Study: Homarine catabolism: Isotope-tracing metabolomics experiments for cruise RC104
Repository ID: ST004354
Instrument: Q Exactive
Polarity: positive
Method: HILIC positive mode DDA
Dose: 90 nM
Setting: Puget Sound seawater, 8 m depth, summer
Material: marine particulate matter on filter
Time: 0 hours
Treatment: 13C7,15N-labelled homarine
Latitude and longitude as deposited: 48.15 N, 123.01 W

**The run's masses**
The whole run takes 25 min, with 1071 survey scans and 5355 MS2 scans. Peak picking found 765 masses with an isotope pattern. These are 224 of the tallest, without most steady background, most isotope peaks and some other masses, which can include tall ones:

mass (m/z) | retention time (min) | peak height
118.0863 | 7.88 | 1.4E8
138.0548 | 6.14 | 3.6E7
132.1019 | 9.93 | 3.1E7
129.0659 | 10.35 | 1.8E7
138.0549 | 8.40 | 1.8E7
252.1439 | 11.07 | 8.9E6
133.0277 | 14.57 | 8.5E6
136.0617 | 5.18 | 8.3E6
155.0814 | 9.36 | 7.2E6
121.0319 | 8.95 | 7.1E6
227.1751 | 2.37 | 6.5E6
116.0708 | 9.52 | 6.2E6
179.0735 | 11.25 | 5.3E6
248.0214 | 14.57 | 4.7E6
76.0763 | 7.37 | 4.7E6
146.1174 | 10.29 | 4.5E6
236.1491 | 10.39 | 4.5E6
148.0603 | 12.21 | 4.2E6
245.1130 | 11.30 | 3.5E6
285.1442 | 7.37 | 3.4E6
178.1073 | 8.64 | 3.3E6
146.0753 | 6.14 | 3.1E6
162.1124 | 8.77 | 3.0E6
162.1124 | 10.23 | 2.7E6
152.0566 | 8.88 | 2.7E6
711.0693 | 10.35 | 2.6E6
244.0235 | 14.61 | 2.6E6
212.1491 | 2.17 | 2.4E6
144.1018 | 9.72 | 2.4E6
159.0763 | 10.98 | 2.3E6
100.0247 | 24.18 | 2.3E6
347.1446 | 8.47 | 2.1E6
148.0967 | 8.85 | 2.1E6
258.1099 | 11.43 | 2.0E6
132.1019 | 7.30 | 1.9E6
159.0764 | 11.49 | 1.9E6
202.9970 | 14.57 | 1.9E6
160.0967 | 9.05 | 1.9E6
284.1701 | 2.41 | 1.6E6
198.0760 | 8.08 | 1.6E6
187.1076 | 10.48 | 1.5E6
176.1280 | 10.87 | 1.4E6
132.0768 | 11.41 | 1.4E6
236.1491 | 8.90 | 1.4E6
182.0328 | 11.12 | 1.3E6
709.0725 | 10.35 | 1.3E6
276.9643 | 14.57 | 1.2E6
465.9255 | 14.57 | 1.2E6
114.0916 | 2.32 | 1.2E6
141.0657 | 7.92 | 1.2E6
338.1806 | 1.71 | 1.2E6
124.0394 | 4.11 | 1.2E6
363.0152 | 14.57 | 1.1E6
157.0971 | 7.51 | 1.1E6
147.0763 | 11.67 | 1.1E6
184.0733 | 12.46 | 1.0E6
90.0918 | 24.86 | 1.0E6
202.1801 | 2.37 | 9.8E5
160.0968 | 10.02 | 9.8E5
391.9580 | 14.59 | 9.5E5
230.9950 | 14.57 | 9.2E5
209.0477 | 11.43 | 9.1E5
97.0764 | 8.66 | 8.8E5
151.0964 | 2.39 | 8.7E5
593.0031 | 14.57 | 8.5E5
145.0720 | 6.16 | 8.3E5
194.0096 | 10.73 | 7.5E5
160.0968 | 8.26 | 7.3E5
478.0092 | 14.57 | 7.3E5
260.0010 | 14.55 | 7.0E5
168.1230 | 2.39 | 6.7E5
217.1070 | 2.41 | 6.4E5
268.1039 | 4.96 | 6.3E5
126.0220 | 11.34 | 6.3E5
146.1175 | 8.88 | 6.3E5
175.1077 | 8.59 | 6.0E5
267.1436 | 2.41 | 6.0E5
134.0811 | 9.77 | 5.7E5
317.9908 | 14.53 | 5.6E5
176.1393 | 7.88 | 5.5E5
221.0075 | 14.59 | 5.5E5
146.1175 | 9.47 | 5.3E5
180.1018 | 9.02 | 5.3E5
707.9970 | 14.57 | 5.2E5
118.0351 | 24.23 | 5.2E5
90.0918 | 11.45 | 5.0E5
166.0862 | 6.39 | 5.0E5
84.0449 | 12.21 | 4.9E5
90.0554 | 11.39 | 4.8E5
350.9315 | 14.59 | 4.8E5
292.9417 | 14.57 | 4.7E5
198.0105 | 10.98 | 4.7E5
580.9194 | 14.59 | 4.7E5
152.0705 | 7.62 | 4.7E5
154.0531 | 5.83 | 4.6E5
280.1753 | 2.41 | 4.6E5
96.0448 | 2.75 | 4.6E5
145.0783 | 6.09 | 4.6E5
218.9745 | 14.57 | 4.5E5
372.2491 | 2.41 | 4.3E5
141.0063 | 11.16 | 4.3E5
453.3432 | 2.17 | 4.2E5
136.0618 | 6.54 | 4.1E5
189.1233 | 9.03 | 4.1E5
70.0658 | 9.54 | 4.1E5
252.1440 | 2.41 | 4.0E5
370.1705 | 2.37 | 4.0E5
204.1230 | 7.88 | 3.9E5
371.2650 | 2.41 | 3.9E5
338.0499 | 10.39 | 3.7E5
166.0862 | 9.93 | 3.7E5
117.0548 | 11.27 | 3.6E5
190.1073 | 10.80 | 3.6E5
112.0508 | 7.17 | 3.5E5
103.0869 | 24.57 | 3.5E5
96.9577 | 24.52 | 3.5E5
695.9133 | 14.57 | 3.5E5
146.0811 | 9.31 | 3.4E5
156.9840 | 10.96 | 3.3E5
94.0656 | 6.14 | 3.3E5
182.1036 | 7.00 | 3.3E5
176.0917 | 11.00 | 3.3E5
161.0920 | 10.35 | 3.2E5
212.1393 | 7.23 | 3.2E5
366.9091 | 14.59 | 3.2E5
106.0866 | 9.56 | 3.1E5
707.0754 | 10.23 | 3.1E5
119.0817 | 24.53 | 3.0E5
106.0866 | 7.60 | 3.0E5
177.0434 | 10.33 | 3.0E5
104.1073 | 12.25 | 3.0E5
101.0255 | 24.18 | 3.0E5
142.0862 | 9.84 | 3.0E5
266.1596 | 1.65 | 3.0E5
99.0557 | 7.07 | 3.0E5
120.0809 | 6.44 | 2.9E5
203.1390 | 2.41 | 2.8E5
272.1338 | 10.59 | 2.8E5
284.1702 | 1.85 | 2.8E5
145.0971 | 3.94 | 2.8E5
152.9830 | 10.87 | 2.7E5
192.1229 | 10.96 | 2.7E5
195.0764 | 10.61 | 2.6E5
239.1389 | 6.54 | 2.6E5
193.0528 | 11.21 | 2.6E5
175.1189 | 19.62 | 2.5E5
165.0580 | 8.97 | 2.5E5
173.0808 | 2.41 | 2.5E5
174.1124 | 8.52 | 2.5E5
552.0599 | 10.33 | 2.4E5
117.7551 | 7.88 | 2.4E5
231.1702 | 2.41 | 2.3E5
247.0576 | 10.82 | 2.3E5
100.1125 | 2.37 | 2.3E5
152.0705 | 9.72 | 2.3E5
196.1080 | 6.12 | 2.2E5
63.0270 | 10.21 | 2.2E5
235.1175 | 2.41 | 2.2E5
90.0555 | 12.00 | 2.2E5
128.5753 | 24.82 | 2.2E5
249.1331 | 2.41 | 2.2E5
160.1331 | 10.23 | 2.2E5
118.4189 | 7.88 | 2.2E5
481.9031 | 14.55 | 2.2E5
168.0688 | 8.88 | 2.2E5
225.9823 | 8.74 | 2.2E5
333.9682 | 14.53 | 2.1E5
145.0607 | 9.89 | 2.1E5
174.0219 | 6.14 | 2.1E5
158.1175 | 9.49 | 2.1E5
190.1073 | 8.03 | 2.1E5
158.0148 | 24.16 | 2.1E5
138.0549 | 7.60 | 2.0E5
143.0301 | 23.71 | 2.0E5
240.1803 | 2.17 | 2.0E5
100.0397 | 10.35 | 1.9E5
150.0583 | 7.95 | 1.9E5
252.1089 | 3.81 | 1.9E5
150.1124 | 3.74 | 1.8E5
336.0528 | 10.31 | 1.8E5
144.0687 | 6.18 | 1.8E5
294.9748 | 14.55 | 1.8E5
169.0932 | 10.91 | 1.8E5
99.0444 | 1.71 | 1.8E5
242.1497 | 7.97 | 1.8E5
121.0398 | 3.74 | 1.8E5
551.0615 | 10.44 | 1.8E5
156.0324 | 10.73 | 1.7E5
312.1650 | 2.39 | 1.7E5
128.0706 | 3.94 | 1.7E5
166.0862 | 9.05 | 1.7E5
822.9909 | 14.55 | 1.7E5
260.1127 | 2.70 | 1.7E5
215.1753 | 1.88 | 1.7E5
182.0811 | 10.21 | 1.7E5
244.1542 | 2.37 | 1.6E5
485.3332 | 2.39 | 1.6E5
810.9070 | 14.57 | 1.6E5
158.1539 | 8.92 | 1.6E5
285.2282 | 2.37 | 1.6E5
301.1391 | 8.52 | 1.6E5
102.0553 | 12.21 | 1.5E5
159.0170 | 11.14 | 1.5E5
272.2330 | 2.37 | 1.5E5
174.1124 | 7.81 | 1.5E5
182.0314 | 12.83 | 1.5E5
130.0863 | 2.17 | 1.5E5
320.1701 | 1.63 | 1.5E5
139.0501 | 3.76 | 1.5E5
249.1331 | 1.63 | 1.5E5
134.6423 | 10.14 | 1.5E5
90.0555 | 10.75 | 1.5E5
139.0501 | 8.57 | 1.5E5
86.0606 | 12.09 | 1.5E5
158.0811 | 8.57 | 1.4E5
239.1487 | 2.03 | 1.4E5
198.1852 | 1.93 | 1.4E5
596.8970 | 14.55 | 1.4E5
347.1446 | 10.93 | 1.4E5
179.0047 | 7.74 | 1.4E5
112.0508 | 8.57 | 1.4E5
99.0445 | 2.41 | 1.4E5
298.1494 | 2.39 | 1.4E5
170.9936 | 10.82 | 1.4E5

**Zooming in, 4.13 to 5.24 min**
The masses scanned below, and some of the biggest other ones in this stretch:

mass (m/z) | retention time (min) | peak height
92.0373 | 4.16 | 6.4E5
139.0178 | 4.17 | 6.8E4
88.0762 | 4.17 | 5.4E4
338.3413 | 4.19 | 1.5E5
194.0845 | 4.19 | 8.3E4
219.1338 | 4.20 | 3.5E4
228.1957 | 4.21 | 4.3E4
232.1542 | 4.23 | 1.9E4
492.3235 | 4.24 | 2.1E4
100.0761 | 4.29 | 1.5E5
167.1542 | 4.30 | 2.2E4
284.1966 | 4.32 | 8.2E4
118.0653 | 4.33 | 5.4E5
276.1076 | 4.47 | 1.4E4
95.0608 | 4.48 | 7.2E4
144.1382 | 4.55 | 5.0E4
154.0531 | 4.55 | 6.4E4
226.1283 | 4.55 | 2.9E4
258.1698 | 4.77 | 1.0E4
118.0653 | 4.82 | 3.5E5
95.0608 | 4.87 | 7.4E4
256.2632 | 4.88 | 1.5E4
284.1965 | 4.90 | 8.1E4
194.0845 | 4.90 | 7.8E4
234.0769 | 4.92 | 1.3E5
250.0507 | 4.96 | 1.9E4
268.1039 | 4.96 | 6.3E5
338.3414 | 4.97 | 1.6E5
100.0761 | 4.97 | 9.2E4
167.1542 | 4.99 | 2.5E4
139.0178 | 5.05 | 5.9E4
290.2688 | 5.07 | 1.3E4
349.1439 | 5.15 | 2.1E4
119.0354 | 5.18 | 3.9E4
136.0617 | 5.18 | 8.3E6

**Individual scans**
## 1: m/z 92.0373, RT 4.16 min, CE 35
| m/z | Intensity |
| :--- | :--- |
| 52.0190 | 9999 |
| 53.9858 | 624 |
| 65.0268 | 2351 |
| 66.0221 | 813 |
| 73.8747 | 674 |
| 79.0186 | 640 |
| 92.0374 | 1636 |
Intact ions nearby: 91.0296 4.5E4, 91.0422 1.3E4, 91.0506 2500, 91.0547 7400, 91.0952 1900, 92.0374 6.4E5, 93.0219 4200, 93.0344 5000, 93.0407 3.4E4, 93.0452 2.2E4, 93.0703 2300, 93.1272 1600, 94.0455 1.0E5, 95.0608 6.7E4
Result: Mass differences fit HCN to 65.0268.

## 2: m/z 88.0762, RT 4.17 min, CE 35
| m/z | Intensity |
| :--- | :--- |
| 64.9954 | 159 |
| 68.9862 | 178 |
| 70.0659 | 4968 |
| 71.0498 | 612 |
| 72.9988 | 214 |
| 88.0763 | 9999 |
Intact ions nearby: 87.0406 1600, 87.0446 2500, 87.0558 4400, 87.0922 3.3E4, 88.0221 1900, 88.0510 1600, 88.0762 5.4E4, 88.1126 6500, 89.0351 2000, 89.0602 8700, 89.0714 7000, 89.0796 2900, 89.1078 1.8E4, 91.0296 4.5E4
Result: Mass differences fit NH3 to 71.0498, H2O to 70.0659. Low-mass fragments fit 71.0498 C4H7O+.

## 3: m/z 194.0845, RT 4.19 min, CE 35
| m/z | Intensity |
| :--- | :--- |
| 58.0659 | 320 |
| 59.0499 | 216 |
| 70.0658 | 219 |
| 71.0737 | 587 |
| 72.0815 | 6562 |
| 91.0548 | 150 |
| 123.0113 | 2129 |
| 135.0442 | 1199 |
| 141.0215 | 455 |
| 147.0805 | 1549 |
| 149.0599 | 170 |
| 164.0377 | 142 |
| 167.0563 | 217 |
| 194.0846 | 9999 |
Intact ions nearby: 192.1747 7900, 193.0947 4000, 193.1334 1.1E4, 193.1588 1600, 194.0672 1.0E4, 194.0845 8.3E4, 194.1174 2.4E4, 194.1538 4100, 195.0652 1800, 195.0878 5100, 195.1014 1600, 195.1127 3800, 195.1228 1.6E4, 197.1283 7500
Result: Best ion formula, uncertain: C7H16NO3S+.
Peak formulas, by exact mass: 194.0846 precursor | 123.0113 C3H7O3S+ (C4H9N lost) | 72.0815 C4H10N+ (C3H6O3S lost) | 58.0659 C3H8N+ (C4H8O3S lost)

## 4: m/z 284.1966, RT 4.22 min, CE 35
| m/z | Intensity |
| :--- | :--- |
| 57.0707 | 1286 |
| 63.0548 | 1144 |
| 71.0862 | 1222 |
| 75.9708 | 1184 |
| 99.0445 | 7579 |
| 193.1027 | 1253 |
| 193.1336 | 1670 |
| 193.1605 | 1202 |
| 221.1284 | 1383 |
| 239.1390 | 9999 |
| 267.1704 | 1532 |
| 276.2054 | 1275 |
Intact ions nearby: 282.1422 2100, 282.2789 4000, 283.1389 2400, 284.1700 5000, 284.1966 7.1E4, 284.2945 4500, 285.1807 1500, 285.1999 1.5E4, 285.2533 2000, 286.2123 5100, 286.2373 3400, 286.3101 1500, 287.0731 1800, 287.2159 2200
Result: Best ion formula, uncertain: C14H26N3O3+. This scan alone may not settle the call.
Peak formulas, by exact mass: 267.1704 C14H23N2O3+ (NH3 lost) | 239.1390 C12H19N2O3+ (C2H7N lost) | 221.1284 C12H17N2O2+ | 193.1336 C11H17N2O+ (C3H9NO2 lost) | 99.0445 C5H7O2+ (C9H19N3O lost) | 71.0862 C5H11+ | 57.0707 C4H9+

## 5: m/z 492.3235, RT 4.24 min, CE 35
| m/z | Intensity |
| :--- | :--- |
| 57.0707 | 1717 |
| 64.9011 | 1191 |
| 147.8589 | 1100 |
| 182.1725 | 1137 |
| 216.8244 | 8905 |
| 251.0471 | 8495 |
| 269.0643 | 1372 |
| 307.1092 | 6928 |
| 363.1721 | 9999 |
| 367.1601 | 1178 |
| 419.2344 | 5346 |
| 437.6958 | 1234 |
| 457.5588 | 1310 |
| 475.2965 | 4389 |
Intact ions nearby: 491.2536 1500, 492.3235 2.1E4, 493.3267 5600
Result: Ion C28H47NO4P+, likely [M+NH4]+ of C28H43O4P; structure open.

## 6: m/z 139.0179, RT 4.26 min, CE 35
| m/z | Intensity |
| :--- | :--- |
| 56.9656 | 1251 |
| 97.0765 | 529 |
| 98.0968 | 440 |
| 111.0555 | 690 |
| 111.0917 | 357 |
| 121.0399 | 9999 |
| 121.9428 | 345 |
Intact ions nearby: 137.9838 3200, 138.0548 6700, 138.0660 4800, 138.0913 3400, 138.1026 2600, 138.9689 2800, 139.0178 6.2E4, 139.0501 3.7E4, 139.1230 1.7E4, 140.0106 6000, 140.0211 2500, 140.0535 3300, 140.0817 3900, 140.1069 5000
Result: No confident match or formula.

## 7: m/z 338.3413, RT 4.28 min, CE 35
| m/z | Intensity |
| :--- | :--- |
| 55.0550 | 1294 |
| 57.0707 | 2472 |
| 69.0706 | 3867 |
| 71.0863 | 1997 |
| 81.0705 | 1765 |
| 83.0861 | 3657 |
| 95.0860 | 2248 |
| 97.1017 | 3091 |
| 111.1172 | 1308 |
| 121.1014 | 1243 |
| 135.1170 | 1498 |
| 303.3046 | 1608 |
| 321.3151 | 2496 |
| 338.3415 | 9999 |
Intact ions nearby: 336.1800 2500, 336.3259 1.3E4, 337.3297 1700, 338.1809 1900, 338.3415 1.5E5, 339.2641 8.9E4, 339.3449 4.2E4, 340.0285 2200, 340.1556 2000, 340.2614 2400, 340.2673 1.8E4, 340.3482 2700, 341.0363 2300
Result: Likely the lipid FA 22:1 amide (C22H43NO, [M+H]+).
Peak formulas, by exact mass: 338.3415 precursor | 303.3046 C22H39+ (H2O + NH3 lost) | 135.1170 C10H15+ | 121.1014 C9H13+ | 111.1172 C8H15+ | 97.1017 C7H13+ | 95.0860 C7H11+ | 83.0861 C6H11+ | 81.0705 C6H9+ | 71.0863 C5H11+ | 69.0706 C5H9+ | 57.0707 C4H9+ | 55.0550 C4H7+

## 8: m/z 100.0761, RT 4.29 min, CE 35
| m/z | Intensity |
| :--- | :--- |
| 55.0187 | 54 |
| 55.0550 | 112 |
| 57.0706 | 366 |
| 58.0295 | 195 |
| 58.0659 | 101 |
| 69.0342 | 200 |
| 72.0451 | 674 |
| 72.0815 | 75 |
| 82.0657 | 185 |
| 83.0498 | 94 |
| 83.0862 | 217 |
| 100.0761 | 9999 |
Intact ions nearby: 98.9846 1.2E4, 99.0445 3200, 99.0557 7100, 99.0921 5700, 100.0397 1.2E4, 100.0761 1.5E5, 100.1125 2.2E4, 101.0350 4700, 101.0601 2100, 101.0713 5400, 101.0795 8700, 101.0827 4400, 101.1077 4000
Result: Ion C5H10NO+, likely [M+H]+ of C5H9NO; structure open.
Peak formulas, by exact mass: 100.0761 precursor | 83.0498 C5H7O+ (NH3 lost) | 82.0657 C5H8N+ (H2O lost) | 72.0815 C4H10N+ (CO lost) | 72.0451 C3H6NO+ (C2H4 lost) | 69.0342 C4H5O+ (CH5N lost) | 58.0659 C3H8N+ (C2H2O lost) | 58.0295 C2H4NO+ (C3H6 lost) | 57.0706 C4H9+ (HNCO lost) | 55.0550 C4H7+ (CH3NO lost) | 55.0187 C3H3O+ (C2H7N lost)
Structure candidates for C5H9NO [M+H]+, most likely first: Butyl isocyanate, CCCCN=C=O, p=17% | 4-ethylazetidin-2-one, CCC1CC(=O)N1, p=7% | not listed, p=76%

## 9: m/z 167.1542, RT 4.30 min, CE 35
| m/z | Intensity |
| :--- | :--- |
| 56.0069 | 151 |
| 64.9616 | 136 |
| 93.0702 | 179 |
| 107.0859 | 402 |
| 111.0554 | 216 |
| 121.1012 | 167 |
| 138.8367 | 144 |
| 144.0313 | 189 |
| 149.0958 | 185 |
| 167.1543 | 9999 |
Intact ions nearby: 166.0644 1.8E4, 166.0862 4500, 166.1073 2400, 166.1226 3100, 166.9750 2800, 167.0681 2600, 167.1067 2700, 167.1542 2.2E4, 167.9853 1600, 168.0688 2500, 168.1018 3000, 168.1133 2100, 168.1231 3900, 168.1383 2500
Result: Best ion formula, uncertain: C10H19N2+.

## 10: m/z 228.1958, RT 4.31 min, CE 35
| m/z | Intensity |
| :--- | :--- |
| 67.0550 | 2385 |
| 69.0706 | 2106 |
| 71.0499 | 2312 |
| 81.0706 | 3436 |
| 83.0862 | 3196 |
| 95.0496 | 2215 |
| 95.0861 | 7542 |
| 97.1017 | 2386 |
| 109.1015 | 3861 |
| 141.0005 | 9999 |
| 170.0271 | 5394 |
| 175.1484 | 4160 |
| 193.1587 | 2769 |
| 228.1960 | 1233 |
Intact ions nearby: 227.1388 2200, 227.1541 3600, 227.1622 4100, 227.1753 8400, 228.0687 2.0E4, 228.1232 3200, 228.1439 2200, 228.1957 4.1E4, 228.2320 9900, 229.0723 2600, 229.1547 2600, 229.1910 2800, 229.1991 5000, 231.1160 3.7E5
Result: Composition C13H26NO2+; not identified further.
Peak formulas, by exact mass: 228.1960 precursor | 193.1587 C13H21O+ (H2O + NH3 lost) | 175.1484 C13H19+ (2 H2O + NH3 lost) | 109.1015 C8H13+ (C5H13NO2 lost) | 97.1017 C7H13+ (C6H13NO2 lost) | 95.0861 C7H11+ (C6H15NO2 lost) | 95.0496 C6H7O+ | 83.0862 C6H11+ (C7H15NO2 lost) | 81.0706 C6H9+ (C7H17NO2 lost) | 71.0499 C4H7O+ (C9H19NO lost) | 69.0706 C5H9+ (C8H17NO2 lost) | 67.0550 C5H7+ (C8H19NO2 lost)

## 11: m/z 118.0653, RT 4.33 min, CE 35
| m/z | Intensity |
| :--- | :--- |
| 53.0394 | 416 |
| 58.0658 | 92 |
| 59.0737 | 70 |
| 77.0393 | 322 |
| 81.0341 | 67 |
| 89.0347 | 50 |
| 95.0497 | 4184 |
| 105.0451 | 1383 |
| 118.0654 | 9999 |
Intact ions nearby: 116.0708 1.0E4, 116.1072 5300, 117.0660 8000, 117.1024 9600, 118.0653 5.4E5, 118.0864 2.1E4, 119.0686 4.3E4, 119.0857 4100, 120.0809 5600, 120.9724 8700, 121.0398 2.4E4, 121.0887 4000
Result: Best ion formula, uncertain: C8H8N+.

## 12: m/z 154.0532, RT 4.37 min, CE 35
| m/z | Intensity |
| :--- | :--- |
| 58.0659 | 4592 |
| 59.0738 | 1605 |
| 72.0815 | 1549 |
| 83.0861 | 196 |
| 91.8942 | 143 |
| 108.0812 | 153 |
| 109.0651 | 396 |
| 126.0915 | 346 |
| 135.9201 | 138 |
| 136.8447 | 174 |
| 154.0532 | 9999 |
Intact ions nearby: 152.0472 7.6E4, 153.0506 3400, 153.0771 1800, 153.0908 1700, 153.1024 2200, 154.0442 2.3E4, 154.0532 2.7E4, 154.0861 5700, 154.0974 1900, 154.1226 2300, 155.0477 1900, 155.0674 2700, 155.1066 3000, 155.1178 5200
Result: No annotation. The spectrum may be mixed.

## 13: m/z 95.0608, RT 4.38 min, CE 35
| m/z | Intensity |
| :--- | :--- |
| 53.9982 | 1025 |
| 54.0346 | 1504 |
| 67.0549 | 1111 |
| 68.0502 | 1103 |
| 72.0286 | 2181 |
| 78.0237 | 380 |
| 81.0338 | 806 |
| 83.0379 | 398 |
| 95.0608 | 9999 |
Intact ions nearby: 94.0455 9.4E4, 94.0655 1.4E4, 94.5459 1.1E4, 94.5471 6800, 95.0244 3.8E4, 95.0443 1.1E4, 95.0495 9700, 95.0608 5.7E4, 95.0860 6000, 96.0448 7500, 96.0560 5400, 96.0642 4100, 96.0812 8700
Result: Mass differences fit HCN to 68.0502. Low-mass fragments fit 68.0502 C4H6N+, 67.0549 C5H7+. The spectrum may be mixed.

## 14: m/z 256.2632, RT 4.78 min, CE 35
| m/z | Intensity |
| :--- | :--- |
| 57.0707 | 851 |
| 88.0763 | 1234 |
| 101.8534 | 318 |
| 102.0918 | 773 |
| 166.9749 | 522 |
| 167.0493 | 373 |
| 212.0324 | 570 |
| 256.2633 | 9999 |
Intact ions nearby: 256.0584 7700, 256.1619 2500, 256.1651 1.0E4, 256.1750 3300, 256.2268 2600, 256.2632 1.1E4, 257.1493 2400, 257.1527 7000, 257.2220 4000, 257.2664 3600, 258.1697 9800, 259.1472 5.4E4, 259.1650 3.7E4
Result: Composition C16H34NO+; not identified further.
Peak formulas, by exact mass: 256.2633 precursor | 102.0918 C5H12NO+ (C11H22 lost) | 88.0763 C4H10NO+ (C12H24 lost) | 57.0707 C4H9+ (C12H25NO lost)
Structure candidates for C16H33NO [M+H]+, most likely first: 4-Dodecylmorpholine, CCCCCCCCCCCCN1CCOCC1, p=49% | Palmitamide, CCCCCCCCCCCCCCCC(N)=O, p=11% | not listed, p=40%

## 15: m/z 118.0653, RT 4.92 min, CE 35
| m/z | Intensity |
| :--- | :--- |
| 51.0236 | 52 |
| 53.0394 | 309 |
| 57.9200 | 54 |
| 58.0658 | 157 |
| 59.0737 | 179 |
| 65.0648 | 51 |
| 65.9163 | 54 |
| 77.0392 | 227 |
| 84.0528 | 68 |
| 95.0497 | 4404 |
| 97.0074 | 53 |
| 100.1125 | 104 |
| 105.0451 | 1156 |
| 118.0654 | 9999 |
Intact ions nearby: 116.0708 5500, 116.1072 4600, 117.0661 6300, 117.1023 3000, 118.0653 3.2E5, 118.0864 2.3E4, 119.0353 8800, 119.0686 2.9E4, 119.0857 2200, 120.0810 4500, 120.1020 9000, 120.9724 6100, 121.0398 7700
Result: Best ion formula, uncertain: C8H8N+.

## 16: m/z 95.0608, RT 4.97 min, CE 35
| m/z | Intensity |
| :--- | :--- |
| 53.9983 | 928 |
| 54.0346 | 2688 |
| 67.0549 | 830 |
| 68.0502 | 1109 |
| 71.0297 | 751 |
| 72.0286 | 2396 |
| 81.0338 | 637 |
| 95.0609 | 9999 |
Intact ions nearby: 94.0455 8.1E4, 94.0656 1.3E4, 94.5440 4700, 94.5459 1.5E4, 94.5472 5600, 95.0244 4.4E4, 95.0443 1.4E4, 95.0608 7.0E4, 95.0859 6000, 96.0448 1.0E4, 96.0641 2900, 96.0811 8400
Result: Mass differences fit HCN to 68.0502. Low-mass fragments fit 67.0549 C5H7+.

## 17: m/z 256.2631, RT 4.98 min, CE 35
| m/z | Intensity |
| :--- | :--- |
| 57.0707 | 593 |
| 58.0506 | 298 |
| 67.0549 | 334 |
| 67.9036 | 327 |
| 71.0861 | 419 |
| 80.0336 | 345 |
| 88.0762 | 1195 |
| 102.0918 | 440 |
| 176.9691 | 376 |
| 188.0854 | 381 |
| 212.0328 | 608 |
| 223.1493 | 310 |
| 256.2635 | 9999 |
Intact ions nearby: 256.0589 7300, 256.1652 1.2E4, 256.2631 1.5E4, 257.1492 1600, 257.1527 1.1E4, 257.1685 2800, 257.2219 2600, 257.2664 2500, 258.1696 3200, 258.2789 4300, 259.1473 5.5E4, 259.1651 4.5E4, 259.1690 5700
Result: [M+H]+ of C16H33NO; a weak lead is 4-Dodecylmorpholine, CCCCCCCCCCCCN1CCOCC1 or something close to it. The spectrum may be mixed.
Peak formulas, by exact mass: 256.2635 precursor | 102.0918 C5H12NO+ (C11H22 lost) | 88.0762 C4H10NO+ (C12H24 lost) | 71.0861 C5H11+ (C11H23NO lost) | 67.0549 C5H7+ | 57.0707 C4H9+ (C12H25NO lost)
Structure candidates for C16H33NO [M+H]+, most likely first: 4-Dodecylmorpholine, CCCCCCCCCCCCN1CCOCC1, p=36% | not listed, p=64%

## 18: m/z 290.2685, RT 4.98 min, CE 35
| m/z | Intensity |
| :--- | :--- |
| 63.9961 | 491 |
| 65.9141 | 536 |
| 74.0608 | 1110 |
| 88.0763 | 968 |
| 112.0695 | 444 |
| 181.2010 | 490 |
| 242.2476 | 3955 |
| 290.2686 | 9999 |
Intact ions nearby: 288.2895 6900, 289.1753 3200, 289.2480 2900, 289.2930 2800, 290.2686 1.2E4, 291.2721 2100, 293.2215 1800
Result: Ion C16H36NO3+, likely [M+H]+ of C16H35NO3; structure open. Likely class: Organonitrogen compounds.
Peak formulas, by exact mass: 290.2686 precursor | 242.2476 C15H32NO+ (CH4O2 lost) | 88.0763 C4H10NO+ | 74.0608 C3H8NO+
Structure candidates for C16H35NO3 [M+H]+, most likely first: N,N-bis(2-hydroxyethyl)dodecan-1-amine oxide, CCCCCCCCCCCC[N+]([O-])(CCO)CCO, p=40% | not listed, p=60%

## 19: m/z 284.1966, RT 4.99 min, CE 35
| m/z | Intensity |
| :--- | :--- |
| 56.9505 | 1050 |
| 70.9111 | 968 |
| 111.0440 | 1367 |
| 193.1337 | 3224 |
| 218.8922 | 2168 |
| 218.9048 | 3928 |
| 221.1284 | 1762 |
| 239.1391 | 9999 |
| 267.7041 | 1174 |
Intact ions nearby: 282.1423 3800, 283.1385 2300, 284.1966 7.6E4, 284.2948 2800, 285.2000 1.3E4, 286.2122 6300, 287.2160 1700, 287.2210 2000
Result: Best ion formula, uncertain: C14H26N3O3+.
Peak formulas, by exact mass: 239.1391 C12H19N2O3+ (C2H7N lost) | 221.1284 C12H17N2O2+ | 193.1337 C11H17N2O+ (C3H9NO2 lost) | 111.0440 C6H7O2+ (C8H19N3O lost)

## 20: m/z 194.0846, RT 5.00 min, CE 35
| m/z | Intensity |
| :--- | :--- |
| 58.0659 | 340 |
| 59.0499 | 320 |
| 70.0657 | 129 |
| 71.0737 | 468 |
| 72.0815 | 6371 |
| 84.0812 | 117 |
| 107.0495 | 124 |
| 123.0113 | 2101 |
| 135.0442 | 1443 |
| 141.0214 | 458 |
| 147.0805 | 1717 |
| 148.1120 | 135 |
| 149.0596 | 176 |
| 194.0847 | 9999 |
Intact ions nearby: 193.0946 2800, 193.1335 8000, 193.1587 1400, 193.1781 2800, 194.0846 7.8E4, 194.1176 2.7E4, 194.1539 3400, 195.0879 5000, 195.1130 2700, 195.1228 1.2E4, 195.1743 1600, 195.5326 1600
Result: Best ion formula, uncertain: C7H16NO3S+.
Peak formulas, by exact mass: 194.0847 precursor | 123.0113 C3H7O3S+ (C4H9N lost) | 72.0815 C4H10N+ (C3H6O3S lost) | 59.0499 C3H7O+ (C4H9NO2S lost) | 58.0659 C3H8N+ (C4H8O3S lost)

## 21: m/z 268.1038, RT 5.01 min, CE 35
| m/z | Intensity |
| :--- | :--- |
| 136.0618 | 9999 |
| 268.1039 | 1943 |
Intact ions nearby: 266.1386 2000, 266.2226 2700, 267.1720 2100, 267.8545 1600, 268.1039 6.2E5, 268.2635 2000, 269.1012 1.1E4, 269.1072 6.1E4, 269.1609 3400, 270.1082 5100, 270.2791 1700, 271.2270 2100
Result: Composition C10H14N5O4+; not identified further. This scan alone may not settle the call.
Peak formulas, by exact mass: 268.1039 precursor | 136.0618 C5H6N5+ (C5H8O4 lost)
Structure candidates for C10H13N5O4 [M+H]+, most likely first: 2-(hydroxymethyl)-5-(2-imino-1H-purin-9-yl)oxolane-3,4-diol, N=c1nc2c(c[nH]1)ncn2C1OC(CO)C(O)C1O, p=11% | Adenosine, Nc1ncnc2c1ncn2C1OC(CO)C(O)C1O, p=6% | 2-(6-aminopurin-9-yl)-5-methoxyoxolane-3,4-diol, COC1OC(n2cnc3c(N)ncnc32)C(O)C1O, p=6% | Nc1nncc2c1ncn2C1OC(CO)C(O)C1O, p=3% | not listed, p=74%

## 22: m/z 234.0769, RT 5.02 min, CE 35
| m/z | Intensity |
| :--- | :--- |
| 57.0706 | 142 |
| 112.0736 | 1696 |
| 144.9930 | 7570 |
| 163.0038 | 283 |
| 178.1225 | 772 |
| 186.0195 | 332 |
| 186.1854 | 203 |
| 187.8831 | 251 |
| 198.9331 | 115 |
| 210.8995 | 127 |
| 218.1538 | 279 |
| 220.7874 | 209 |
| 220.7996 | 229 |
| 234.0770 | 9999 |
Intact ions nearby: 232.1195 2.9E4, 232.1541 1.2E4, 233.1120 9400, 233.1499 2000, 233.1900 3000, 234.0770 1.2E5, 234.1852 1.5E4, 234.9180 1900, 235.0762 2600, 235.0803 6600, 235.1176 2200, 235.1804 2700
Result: [M+Na]+ of C7H17NO4S; best candidate, uncertain: C[N+](C)(CCO)CCCS(=O)(=O)[O-]. Likely class: Organic sulfonic acids and derivatives.
Peak formulas, by exact mass: 234.0770 precursor | 144.9930 C3H6NaO3S+ (C4H11NO lost) | 112.0736 C4H11NNaO+ (C3H6O3S lost)
Structure candidates for C7H17NO4S [M+Na]+, most likely first: C[N+](C)(CCO)CCCS(=O)(=O)[O-], p=54% | not listed, p=46%

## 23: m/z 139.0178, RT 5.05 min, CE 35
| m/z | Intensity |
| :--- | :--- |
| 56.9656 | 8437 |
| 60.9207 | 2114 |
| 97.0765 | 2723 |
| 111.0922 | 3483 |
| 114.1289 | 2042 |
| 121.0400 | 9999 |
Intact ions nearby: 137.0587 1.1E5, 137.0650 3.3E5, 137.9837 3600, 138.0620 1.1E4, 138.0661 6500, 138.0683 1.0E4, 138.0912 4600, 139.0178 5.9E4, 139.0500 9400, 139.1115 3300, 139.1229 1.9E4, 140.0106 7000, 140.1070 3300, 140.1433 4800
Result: No confident match or formula.

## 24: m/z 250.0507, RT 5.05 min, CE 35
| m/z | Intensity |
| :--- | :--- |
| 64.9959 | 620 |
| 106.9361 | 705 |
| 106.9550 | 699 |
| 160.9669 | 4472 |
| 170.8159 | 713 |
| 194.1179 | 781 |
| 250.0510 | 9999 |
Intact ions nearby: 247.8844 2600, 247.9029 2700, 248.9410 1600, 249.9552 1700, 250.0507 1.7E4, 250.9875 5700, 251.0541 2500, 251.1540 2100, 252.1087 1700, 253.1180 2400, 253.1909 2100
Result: Likely inorganic or metal-containing ion.

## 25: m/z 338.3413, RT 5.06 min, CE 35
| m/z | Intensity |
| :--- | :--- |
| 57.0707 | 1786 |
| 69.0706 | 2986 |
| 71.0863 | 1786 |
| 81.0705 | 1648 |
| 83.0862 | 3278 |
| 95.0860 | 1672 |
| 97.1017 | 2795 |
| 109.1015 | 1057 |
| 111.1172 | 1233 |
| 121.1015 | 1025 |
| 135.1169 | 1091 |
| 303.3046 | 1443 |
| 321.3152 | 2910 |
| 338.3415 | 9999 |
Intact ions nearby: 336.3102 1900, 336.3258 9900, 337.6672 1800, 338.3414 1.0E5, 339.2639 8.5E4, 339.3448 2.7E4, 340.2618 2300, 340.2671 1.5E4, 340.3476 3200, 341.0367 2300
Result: Likely the lipid FA 22:1 amide (C22H43NO, [M+H]+).
Peak formulas, by exact mass: 338.3415 precursor | 321.3152 C22H41O+ (NH3 lost) | 303.3046 C22H39+ (H2O + NH3 lost) | 135.1169 C10H15+ | 121.1015 C9H13+ | 111.1172 C8H15+ | 109.1015 C8H13+ | 97.1017 C7H13+ | 95.0860 C7H11+ | 83.0862 C6H11+ | 81.0705 C6H9+ | 71.0863 C5H11+ | 69.0706 C5H9+ | 57.0707 C4H9+

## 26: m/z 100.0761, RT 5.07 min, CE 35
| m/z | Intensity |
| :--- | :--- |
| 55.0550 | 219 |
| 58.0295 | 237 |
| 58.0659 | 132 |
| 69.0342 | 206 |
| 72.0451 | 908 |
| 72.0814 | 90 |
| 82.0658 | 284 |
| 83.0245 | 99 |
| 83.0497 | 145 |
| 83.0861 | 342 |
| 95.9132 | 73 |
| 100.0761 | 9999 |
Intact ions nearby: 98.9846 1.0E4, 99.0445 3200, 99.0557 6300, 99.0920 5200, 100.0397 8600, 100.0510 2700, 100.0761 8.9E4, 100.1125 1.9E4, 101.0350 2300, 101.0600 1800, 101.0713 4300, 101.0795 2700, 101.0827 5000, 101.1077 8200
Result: Ion C5H10NO+, likely [M+H]+ of C5H9NO; structure open.
Peak formulas, by exact mass: 100.0761 precursor | 83.0497 C5H7O+ (NH3 lost) | 82.0658 C5H8N+ (H2O lost) | 72.0814 C4H10N+ (CO lost) | 72.0451 C3H6NO+ (C2H4 lost) | 69.0342 C4H5O+ (CH5N lost) | 58.0659 C3H8N+ (C2H2O lost) | 58.0295 C2H4NO+ (C3H6 lost) | 55.0550 C4H7+ (CH3NO lost)
Structure candidates for C5H9NO [M+H]+, most likely first: Butyl isocyanate, CCCCN=C=O, p=17% | 4-ethylazetidin-2-one, CCC1CC(=O)N1, p=7% | not listed, p=76%

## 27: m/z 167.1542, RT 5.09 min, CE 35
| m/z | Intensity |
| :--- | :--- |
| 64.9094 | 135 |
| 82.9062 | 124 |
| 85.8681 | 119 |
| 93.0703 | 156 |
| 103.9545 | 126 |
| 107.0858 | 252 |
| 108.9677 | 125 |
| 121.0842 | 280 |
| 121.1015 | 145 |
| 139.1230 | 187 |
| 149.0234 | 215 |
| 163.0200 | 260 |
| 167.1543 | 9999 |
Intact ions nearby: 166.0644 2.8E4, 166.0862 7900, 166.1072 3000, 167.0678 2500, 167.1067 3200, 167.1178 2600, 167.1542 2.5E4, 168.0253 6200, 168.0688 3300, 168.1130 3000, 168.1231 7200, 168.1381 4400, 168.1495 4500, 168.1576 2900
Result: Composition C10H19N2+; not identified further. This scan alone may not settle the call.

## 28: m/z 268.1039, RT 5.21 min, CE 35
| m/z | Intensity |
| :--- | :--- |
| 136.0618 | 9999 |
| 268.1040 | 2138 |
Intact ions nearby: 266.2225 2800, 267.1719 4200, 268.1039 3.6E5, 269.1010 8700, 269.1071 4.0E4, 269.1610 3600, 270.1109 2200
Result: Composition C10H14N5O4+; not identified further. This scan alone may not settle the call.
Peak formulas, by exact mass: 268.1040 precursor | 136.0618 C5H6N5+ (C5H8O4 lost)
Structure candidates for C10H13N5O4 [M+H]+, most likely first: 2-(hydroxymethyl)-5-(2-imino-1H-purin-9-yl)oxolane-3,4-diol, N=c1nc2c(c[nH]1)ncn2C1OC(CO)C(O)C1O, p=29% | 2-(6-aminopurin-9-yl)-5-methoxyoxolane-3,4-diol, COC1OC(n2cnc3c(N)ncnc32)C(O)C1O, p=9% | Adenosine, Nc1ncnc2c1ncn2C1OC(CO)C(O)C1O, p=8% | 2-(hydroxymethyl)-5-(6-imino-7H-purin-1-yl)oxolane-3,4-diol, N=c1c2[nH]cnc2ncn1C1OC(CO)C(O)C1O, p=3% | not listed, p=51%

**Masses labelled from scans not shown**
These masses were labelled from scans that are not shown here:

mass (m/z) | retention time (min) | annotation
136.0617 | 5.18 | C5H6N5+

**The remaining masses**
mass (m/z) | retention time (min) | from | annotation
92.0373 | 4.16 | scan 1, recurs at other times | unassigned (perhaps background, or a peak's tail)
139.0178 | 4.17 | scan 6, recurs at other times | unassigned (perhaps background, or a peak's tail)
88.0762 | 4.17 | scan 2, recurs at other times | unassigned (perhaps background, or a peak's tail)
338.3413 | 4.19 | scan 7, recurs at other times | likely FA 22:1 amide, C22H43NO [M+H]+, usually a lab contaminant (perhaps background, or a peak's tail)
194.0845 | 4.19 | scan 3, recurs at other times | tentatively C7H16NO3S+ (perhaps background, or a peak's tail)
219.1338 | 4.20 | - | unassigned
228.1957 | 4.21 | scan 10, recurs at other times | C13H26NO2+ (perhaps background, or a peak's tail)
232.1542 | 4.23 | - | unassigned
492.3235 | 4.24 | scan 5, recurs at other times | probably C28H43O4P [M+NH4]+ (perhaps background, or a peak's tail)
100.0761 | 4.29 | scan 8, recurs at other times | probably C5H9NO [M+H]+ (perhaps background, or a peak's tail)
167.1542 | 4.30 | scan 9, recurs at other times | tentatively C10H19N2+ (perhaps background, or a peak's tail)
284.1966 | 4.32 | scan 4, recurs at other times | tentatively C14H26N3O3+ (perhaps background, or a peak's tail)
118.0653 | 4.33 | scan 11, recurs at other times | tentatively C8H8N+ (perhaps background, or a peak's tail)
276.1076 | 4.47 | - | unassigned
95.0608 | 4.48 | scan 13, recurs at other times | unassigned (perhaps background, or a peak's tail)
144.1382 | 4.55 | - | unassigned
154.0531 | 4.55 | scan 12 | unassigned
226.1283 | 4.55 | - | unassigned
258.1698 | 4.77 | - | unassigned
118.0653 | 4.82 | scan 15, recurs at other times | tentatively C8H8N+ (perhaps background, or a peak's tail)
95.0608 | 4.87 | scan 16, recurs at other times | unassigned (perhaps background, or a peak's tail)
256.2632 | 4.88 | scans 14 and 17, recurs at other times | tentatively 4-Dodecylmorpholine or an isomer, C16H33NO [M+H]+ (the spectrum may be mixed), usually a lab contaminant (perhaps background, or a peak's tail)
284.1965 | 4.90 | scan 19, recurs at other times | tentatively C14H26N3O3+ (perhaps background, or a peak's tail)
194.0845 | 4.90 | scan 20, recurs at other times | tentatively C7H16NO3S+ (perhaps background, or a peak's tail)
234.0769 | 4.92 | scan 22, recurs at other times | tentatively C[N+](C)(CCO)CCCS(=O)(=O)[O-], C7H17NO4S [M+Na]+, usually a lab contaminant (perhaps background, or a peak's tail)
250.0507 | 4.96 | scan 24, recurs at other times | probably an inorganic or metal-containing ion (perhaps background, or a peak's tail)
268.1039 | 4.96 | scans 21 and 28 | probably C10H14N5O4+
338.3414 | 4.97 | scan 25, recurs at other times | likely FA 22:1 amide, C22H43NO [M+H]+, usually a lab contaminant (perhaps background, or a peak's tail)
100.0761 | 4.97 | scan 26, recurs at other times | probably C5H9NO [M+H]+ (perhaps background, or a peak's tail)
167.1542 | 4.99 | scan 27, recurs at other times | probably C10H19N2+ (perhaps background, or a peak's tail)
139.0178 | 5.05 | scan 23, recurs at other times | unassigned (perhaps background, or a peak's tail)
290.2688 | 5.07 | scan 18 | probably C16H35NO3 [M+H]+
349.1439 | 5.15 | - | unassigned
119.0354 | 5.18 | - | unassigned